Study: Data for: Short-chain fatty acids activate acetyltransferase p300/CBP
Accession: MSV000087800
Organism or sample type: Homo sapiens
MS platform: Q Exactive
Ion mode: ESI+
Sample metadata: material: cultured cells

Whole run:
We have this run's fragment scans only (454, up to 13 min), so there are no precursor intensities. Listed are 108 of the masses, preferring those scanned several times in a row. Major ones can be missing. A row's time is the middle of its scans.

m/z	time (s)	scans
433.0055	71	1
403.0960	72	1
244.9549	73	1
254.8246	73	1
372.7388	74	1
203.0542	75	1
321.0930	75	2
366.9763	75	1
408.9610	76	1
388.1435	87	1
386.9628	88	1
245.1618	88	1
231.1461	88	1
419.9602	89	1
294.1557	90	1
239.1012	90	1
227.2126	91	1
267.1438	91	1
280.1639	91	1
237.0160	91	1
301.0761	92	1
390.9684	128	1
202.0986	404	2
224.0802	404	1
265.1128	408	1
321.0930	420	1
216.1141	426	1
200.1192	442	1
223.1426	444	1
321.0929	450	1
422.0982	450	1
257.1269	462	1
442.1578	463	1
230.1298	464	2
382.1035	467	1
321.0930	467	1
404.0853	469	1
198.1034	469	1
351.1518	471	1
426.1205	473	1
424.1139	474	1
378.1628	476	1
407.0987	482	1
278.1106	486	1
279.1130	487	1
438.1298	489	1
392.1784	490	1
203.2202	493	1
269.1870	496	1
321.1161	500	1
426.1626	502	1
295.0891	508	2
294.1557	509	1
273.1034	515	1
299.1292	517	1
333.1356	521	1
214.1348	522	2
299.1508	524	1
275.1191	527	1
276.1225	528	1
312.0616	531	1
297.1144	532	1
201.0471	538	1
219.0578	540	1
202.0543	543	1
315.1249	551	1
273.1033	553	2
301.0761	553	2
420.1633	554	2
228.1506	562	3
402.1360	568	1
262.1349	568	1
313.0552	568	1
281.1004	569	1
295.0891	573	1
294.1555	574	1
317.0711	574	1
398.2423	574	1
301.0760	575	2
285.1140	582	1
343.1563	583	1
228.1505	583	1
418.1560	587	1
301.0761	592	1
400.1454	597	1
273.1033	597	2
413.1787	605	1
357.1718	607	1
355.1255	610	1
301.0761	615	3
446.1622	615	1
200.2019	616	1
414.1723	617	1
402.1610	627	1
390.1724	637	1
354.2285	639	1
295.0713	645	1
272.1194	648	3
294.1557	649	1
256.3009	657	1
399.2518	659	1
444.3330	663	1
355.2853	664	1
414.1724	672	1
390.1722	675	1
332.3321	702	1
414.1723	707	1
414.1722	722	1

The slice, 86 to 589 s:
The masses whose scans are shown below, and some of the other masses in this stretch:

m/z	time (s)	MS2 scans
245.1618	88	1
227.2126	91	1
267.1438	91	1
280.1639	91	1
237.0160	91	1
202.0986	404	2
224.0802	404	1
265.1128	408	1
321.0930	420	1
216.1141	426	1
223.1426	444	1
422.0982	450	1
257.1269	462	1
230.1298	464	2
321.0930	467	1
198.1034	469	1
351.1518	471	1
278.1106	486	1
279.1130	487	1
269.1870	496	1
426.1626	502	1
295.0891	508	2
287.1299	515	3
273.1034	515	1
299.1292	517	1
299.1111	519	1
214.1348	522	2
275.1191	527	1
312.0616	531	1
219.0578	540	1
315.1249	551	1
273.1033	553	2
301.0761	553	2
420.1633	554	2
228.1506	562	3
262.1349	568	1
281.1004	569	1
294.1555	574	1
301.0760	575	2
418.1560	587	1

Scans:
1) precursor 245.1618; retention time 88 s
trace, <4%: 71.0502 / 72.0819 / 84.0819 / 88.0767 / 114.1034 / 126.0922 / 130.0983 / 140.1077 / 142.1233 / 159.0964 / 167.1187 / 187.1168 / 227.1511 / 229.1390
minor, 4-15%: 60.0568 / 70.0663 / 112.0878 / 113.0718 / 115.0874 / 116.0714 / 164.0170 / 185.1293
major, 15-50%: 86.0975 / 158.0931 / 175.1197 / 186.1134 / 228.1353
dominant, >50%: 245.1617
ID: Level 2: C4:0 N-Acyl Arginine | C10H20N4O3 | [M+H]+ | CCCC(=O)NC(CCCN=C(N)N)C(=O)O.
Peaks:
- 70.0663 C4H8N+
- 71.0502 C4H7O+ (*C(=O)CCC)
- 72.0819 C4H10N+
- 88.0767 C4H10NO+ (*NC(=O)CCC)
- 112.0878 C5H10N3+
- 113.0718 C5H9N2O+
- 114.1034 C5H12N3+
- 115.0874 C5H11N2O+
- 116.0714 C5H10NO2+
- 130.0983 C5H12N3O+
- 140.1077 C8H14NO+
- 142.1233 C8H16NO+
- 158.0931 C6H12N3O2+ (*C(CCCN=C(N)N)C(=O)O)
- 167.1187 C9H15N2O+ (loss of CH6N2O2)
- 175.1197 C6H15N4O2+ (*NC(CCCN=C(N)N)C(=O)O)
- 185.1293 C9H17N2O2+ (loss of CH4N2O)
- 186.1134 C9H16NO3+ (*CCCC(NC(=O)CCC)C(=O)O)
- 227.1511 C10H19N4O2+ (loss of H2O)
- 228.1353 C10H18N3O3+ (loss of NH3)
- 245.1617 C10H21N4O3+ (precursor)

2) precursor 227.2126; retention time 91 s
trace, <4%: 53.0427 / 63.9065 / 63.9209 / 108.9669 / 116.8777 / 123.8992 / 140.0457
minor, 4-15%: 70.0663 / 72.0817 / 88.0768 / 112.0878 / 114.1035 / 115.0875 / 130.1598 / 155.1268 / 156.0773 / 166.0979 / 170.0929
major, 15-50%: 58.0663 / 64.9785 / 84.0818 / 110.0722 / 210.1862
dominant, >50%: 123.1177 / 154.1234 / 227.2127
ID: Likely formula C13H26N2O ([M+H]+, ion C13H27N2O+).
Peaks:
- 58.0663 C3H8N+
- 70.0663 C4H8N+
- 72.0817 C4H10N+
- 84.0818 C5H10N+
- 88.0768 C4H10NO+
- 115.0875 C5H11N2O+
- 123.1177 C9H15+
- 130.1598 C8H20N+ (loss of C5H7NO)
- 154.1234 C9H16NO+ (loss of C4H11N)
- 210.1862 C13H24NO+ (loss of NH3)
- 227.2127 C13H27N2O+ (precursor)
Possible structures for C13H26N2O [M+H]+ (probability):
- 2-methyl-N-(2,2,6,6-tetramethylpiperidin-4-yl)propanamide, CC(C)C(=O)NC1CC(C)(C)NC(C)(C)C1, p=0.17
- N-(2,2,6,6-tetramethylpiperidin-4-yl)butanamide, CCCC(=O)NC1CC(C)(C)NC(C)(C)C1, p=0.17
- other, p=0.66

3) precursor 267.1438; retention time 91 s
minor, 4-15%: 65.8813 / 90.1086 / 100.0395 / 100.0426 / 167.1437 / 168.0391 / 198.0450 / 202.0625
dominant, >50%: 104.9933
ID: Comes out with scan 1, and the two masses fit one molecule, C10H20N4O3, as [M+H]+ there and [M+Na]+ here. So this ion is probably C10H20N4NaO3+.
Peaks:
- 100.0395 C4H6NO2+
- 168.0391 C4H7N3NaO3+ (loss of C6H13N)

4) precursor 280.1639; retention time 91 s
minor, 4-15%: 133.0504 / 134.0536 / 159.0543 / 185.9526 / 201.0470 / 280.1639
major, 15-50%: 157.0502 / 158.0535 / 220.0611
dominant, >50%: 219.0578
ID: Not annotated.

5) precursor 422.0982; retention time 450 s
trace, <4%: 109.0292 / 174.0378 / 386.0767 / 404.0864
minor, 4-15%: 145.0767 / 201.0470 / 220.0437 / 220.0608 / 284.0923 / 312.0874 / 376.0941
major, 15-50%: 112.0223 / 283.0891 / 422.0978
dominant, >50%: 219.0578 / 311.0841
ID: Precursor loses CH2O2 to 376.0941. By mass alone: 145.0767 C9H9N2+.

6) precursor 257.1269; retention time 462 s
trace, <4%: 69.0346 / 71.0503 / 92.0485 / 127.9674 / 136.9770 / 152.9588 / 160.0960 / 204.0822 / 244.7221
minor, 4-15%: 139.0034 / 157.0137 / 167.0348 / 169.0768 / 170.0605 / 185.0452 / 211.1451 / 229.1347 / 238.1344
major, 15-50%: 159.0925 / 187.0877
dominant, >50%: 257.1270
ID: By mass alone: 159.0925 C10H11N2+.

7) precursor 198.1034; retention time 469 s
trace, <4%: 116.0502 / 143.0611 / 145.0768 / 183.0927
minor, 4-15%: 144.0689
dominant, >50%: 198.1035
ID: Likely formula C12H11N3 ([M+H]+, ion C12H12N3+).
Peaks:
- 116.0502 C8H6N+ (loss of C4H6N2)
- 143.0611 C9H7N2+ (loss of C3H5N)
- 144.0689 C9H8N2+•
- 145.0768 C9H9N2+ (loss of C3H3N)
- 198.1035 C12H12N3+ (precursor)

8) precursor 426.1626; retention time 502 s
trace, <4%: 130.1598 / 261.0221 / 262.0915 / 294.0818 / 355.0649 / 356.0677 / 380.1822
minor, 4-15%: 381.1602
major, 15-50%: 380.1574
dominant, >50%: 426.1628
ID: Tentative formulas, best first: C27H25NO2P+ 0.13. Precursor loses CH2O2 to 380.1574.

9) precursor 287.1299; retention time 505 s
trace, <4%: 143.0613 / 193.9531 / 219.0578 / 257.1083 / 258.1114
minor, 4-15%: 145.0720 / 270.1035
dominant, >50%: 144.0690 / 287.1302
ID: Tentative composition C18H15N4+.
Peaks:
- 143.0613 C9H7N2+
- 144.0690 C9H8N2+•
- 270.1035 C18H12N3+ (loss of NH3)
- 287.1302 C18H15N4+ (precursor)

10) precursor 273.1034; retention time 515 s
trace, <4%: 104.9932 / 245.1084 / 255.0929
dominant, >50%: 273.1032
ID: Tentative composition C18H13N2O+.
Peaks:
- 245.1084 C17H13N2+ (loss of CO)
- 255.0929 C18H11N2+ (loss of H2O)
- 273.1032 C18H13N2O+ (precursor)

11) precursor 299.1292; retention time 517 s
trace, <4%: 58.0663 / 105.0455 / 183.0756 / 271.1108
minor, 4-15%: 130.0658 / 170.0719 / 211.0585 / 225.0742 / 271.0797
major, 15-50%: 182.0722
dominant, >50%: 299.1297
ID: Tentative composition C19H15N4+.
Peaks:
- 105.0455 C6H5N2+
- 130.0658 C9H8N+
- 170.0719 C10H8N3+
- 182.0722 C11H8N3+
- 299.1297 C19H15N4+ (precursor)

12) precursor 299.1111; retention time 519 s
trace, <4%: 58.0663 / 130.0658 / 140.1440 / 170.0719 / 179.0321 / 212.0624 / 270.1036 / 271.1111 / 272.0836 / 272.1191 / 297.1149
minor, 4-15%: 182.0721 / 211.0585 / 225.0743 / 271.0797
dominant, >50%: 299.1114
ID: [M+Na]+ of C12H20O7, probably Triethyl citrate, CCOC(=O)CC(O)(CC(=O)OCC)C(=O)OCC. Likely class: Carboxylic acids and derivatives.
Peaks:
- 179.0321 C7H8NaO4+
- 211.0585 C8H12NaO5+ (loss of C4H8O2)
- 225.0743 C9H14NaO5+ (loss of C3H6O2)
- 271.0797 C10H16NaO7+ (loss of C2H4)
- 299.1114 C12H20NaO7+ (precursor)
Possible structures for C12H20O7 [M+Na]+ (probability):
- Triethyl citrate, CCOC(=O)CC(O)(CC(=O)OCC)C(=O)OCC, p=0.78
- other, p=0.22

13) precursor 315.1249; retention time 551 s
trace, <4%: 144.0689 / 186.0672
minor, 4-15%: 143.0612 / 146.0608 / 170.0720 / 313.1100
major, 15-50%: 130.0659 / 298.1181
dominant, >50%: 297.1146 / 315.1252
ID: Likely formula C19H14N4O ([M+H]+, ion C19H15N4O+).
Peaks:
- 130.0659 C9H8N+
- 143.0612 C9H7N2+
- 146.0608 C9H8NO+
- 170.0720 C10H8N3+
- 297.1146 C19H13N4+ (loss of H2O)
- 315.1252 C19H15N4O+ (precursor)
Possible structures for C19H14N4O [M+H]+ (probability):
- O=C(NNc1ccc2ccccc2n1)c1ccc2ccccc2n1 (in silico), p=0.16
- other, p=0.84

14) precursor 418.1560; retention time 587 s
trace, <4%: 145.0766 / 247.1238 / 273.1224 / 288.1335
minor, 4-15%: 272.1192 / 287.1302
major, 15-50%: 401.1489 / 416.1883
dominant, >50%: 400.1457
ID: Level 4: C17H17F2N9O2 | [M+H]+.
Peaks:
- 400.1457 C17H16F2N9O+ (loss of H2O)

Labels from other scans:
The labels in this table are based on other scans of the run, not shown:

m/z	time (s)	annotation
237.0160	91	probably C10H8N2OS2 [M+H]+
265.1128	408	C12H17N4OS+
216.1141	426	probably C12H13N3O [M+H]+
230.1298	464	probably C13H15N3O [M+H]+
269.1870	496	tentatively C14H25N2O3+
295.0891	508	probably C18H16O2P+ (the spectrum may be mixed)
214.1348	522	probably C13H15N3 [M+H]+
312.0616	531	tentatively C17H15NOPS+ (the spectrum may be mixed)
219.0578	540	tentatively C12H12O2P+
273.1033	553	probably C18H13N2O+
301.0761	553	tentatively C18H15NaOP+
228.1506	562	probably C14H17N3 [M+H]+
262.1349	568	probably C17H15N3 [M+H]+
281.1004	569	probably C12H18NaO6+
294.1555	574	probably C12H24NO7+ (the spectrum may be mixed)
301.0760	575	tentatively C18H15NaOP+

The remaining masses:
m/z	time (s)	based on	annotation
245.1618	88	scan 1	putatively C4:0 N-Acyl Arginine, C10H20N4O3 [M+H]+
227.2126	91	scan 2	probably C13H26N2O [M+H]+
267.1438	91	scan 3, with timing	probably [M+Na]+ of the molecule that gives 245.1618 (putatively C4:0 N-Acyl Arginine)
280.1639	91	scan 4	unknown
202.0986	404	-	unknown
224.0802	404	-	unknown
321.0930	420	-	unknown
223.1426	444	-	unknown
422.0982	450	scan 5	unknown
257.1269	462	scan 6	unknown
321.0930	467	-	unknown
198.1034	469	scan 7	probably C12H11N3 [M+H]+
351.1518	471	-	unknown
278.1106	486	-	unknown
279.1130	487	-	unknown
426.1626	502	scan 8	unknown
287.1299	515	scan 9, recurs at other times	tentatively C18H15N4+ (perhaps background, or a peak's tail)
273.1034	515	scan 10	tentatively C18H13N2O+
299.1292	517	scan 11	tentatively C19H15N4+
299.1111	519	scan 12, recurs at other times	likely Triethyl citrate, C12H20O7 [M+Na]+, usually a lab contaminant (perhaps background, or a peak's tail)
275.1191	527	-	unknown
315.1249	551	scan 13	probably C19H14N4O [M+H]+
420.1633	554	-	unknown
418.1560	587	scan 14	probably C17H17F2N9O2 [M+H]+

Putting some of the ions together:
- At 88 s, 2 masses probably come from one molecule, putatively C4:0 N-Acyl Arginine (C10H20N4O3): 245.1618 [M+H]+ and 267.1438 [M+Na]+.